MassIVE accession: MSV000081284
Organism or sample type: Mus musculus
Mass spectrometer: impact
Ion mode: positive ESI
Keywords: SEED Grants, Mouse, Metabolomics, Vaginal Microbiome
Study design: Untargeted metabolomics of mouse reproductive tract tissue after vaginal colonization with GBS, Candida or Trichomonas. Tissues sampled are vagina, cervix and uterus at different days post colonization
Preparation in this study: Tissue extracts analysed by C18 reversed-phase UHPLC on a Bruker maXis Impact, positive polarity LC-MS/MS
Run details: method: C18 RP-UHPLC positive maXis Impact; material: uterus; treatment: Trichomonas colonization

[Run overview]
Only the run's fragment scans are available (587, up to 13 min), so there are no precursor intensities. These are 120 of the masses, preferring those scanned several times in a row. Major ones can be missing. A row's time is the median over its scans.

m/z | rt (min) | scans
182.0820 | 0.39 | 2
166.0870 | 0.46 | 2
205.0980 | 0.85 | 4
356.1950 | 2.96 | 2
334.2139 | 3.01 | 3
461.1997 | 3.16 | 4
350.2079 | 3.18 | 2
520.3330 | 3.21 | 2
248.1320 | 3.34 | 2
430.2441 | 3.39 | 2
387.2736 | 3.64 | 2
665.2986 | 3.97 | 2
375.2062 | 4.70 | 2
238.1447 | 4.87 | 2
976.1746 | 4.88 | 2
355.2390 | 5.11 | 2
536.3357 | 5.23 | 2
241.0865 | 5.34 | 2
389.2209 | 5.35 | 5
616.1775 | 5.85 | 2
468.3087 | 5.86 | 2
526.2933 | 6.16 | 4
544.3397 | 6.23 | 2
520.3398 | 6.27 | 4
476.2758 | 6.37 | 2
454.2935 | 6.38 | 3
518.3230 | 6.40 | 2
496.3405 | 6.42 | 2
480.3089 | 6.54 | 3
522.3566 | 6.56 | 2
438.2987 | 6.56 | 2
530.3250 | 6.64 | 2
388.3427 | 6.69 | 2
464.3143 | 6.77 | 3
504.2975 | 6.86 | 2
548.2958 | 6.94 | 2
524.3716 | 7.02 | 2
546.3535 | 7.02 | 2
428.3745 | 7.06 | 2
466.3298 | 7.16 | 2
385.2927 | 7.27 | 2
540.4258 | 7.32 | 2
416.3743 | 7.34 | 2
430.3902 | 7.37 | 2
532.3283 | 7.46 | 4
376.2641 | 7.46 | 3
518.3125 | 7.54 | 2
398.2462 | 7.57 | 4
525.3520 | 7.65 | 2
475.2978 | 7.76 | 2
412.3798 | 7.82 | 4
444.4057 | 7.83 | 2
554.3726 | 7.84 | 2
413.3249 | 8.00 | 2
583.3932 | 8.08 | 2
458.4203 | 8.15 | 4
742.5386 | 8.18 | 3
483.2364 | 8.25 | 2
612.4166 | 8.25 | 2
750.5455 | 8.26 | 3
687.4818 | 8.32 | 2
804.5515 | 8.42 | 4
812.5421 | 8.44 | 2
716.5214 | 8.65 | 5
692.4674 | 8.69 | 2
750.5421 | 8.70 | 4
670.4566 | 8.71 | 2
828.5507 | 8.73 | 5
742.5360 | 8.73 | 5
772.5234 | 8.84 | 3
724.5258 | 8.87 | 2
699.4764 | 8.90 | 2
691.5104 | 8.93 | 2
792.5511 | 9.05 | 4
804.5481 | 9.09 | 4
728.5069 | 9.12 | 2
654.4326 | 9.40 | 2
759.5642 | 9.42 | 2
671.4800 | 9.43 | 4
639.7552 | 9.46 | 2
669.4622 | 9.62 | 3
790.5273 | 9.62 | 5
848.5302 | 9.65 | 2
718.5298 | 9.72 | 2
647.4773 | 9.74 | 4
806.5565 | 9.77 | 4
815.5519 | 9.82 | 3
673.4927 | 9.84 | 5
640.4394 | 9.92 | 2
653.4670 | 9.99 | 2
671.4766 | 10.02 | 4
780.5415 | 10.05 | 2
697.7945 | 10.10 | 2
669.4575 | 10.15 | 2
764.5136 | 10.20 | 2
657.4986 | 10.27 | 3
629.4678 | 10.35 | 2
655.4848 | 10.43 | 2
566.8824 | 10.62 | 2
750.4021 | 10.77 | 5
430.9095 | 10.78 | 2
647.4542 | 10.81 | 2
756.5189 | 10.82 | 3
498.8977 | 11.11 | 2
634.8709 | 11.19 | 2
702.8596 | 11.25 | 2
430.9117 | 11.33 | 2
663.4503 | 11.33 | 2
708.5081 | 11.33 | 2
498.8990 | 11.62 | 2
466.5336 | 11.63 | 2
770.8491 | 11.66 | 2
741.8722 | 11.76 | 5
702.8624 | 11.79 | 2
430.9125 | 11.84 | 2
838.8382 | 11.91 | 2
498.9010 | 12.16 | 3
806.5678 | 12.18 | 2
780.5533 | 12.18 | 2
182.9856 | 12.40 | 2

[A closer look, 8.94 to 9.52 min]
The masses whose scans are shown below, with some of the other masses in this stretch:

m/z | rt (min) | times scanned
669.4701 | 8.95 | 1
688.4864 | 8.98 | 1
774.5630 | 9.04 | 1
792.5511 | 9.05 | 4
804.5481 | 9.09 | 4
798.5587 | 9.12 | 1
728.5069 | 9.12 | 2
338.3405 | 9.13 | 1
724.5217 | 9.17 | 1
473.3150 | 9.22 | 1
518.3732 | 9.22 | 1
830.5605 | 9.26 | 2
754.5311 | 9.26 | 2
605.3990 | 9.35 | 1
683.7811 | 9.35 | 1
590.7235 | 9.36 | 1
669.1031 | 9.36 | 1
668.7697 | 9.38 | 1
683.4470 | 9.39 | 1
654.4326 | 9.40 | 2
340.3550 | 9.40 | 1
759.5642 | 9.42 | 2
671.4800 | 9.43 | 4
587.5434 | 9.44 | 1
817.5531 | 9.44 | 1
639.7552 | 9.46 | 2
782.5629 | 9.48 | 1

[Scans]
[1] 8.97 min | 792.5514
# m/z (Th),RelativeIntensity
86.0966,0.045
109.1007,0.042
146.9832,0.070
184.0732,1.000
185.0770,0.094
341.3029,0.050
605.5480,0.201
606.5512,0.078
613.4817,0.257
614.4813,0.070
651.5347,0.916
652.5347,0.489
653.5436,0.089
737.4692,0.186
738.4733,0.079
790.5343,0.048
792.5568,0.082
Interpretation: The ion is C45H79NO8P+. (p = 0.97). Likely class: Glycerophospholipids.
Peak assignments:
  m/z 792.5568 precursor
  m/z 652.5347 C42H70NO4+
  m/z 184.0732 C5H15NO4P+
  m/z 109.1007 C8H13+
  m/z 86.0966 C5H12N+

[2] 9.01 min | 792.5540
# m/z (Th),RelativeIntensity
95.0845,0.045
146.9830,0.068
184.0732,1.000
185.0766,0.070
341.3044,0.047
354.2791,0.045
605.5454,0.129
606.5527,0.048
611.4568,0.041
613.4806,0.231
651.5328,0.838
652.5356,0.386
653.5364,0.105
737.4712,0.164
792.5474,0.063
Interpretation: The ion is C45H79NO8P+. (p = 0.97). Likely class: Glycerophospholipids.
Peak assignments:
  m/z 792.5474 precursor
  m/z 613.4806 C32H70O8P+
  m/z 341.3044 C21H41O3+
  m/z 184.0732 C5H15NO4P+

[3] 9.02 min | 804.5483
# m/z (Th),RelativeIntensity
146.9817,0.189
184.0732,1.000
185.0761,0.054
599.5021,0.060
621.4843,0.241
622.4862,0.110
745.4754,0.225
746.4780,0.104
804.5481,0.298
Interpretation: The ion is C44H80NNaO8P+. (p = 0.98). Likely class: Glycerophospholipids.
Peak assignments:
  m/z 146.9817 C2H5NaO4P+

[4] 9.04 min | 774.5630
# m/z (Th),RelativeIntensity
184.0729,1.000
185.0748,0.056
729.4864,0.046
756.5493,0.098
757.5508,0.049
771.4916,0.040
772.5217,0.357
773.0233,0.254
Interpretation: Tentatively the lipid PC 34:2;O (C42H80NO9P, [M+H]+). (p = 0.53).
Peak assignments:
  m/z 184.0729 C5H15NO4P+

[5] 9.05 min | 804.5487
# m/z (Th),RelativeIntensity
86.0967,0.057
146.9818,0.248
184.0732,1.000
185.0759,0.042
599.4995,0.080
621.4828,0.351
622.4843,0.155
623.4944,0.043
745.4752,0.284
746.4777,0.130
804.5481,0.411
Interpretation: The ion is C44H80NNaO8P+. (p = 0.98). Likely class: Glycerophospholipids.
Peak assignments:
  m/z 804.5481 precursor
  m/z 146.9818 C2H5NaO4P+
  m/z 86.0967 C5H12N+

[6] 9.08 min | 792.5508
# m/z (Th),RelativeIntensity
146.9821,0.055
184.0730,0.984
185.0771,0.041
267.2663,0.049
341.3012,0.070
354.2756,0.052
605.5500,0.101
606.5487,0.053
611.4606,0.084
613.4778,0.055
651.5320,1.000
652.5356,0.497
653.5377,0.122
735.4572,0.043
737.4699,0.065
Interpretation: The ion is C45H79NO8P+. (p = 0.97). Likely class: Glycerophospholipids.
Peak assignments:
  m/z 613.4778 C39H66O3P+
  m/z 611.4606 C39H64O3P+
  m/z 606.5487 C38H72NO4+
  m/z 605.5500 C39H73O4+
  m/z 184.0730 C5H15NO4P+

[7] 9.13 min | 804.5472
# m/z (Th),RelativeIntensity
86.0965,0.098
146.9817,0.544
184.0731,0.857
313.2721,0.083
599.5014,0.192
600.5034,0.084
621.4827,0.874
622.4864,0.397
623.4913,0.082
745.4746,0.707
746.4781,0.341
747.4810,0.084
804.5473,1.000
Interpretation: Precursor loses C3H9N to 745.4746. Small ions: 86.0965 C5H12N+. No confident formula. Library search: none.

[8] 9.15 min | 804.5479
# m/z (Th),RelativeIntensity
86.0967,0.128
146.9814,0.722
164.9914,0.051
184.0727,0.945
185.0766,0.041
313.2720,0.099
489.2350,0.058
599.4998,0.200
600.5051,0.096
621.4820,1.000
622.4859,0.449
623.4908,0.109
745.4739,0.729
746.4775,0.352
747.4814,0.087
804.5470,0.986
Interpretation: Precursor loses C3H9N to 745.4739. Small ions: 86.0967 C5H12N+. No confident formula. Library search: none.

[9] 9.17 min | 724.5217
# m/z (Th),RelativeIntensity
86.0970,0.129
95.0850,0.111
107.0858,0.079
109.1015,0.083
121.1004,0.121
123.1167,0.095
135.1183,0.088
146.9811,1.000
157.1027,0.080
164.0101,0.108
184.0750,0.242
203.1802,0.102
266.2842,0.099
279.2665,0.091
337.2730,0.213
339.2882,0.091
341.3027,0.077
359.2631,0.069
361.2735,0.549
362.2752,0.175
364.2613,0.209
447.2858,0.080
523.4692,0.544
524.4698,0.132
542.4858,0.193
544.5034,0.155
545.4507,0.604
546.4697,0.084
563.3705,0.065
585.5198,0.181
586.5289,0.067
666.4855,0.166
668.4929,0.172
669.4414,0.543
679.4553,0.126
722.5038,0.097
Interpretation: Ion formula probably C39H76NNaO7P+. (p = 0.66).
Peak assignments:
  m/z 523.4692 C31H64NaO4+
  m/z 447.2858 C21H45NaO6P+
  m/z 339.2882 C19H40NaO3+
  m/z 279.2665 C17H36NaO+
  m/z 266.2842 C18H36N+
  m/z 203.1802 C15H23+
  m/z 157.1027 C12H13+
  m/z 123.1167 C9H15+
  m/z 109.1015 C8H13+
  m/z 107.0858 C8H11+
  m/z 95.0850 C7H11+
  m/z 86.0970 C5H12N+

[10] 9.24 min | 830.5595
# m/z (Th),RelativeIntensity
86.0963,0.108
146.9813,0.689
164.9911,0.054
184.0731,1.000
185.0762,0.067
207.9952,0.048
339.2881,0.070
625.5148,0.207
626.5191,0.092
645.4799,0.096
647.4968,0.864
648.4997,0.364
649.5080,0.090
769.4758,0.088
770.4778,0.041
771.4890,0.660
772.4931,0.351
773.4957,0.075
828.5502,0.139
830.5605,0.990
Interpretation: Precursor loses C3H9N to 771.4890. Small ions: 86.0963 C5H12N+. No confident formula. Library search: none.

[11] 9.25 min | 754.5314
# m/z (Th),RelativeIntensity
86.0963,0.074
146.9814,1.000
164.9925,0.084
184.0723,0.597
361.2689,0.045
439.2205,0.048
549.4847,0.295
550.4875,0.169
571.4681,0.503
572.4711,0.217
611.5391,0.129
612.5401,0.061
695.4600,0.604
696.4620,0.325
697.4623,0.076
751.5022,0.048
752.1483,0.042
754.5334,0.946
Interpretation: Precursor loses C3H9N to 695.4600. Small ions: 86.0963 C5H12N+. No confident formula. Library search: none.

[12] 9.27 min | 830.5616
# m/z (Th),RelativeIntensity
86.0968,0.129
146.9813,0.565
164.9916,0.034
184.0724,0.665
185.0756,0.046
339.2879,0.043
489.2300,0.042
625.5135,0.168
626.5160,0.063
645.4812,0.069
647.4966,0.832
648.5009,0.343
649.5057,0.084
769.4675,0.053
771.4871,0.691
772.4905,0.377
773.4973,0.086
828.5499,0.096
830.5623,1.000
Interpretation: Precursor loses C3H9N to 771.4871. Small ions: 86.0968 C5H12N+. No confident formula. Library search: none.

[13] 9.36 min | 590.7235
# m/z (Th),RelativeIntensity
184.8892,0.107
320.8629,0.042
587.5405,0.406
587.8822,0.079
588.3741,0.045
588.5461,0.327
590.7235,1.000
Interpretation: Reads as inorganic or metal-containing ion. A better scan would help confirm this. (p = 0.78)

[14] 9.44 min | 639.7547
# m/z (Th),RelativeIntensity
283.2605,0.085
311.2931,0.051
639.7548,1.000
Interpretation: Reads as inorganic or metal-containing ion. A better scan would help confirm this. (p = 0.78)

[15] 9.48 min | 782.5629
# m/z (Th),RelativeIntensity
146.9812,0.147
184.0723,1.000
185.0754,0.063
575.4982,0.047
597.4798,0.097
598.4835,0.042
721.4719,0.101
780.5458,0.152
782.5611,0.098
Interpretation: Ion formula probably C42H80NNaO8P+. The selected precursor is its M+2 isotope peak. (p = 0.66)

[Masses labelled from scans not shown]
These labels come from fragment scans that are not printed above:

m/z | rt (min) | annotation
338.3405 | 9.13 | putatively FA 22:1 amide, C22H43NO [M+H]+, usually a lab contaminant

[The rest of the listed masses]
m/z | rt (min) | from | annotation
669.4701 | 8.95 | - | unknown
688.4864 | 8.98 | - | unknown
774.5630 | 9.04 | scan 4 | tentatively PC 34:2;O, C42H80NO9P [M+H]+
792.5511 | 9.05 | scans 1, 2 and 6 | C45H79NO8P+
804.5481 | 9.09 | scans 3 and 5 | C44H80NNaO8P+
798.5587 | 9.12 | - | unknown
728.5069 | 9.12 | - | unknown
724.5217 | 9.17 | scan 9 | tentatively C39H76NNaO7P+
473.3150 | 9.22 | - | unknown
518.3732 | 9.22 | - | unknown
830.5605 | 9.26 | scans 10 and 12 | unknown
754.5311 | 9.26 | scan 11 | unknown
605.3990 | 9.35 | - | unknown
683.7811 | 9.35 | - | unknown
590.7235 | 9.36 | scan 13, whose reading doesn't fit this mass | unknown
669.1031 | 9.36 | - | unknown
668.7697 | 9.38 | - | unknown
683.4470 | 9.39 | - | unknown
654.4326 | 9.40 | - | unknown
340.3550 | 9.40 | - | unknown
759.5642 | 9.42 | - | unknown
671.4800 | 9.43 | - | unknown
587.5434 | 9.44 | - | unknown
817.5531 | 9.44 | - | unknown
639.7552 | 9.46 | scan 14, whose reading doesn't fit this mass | unknown
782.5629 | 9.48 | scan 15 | perhaps an isotope peak of C42H80NNaO8P+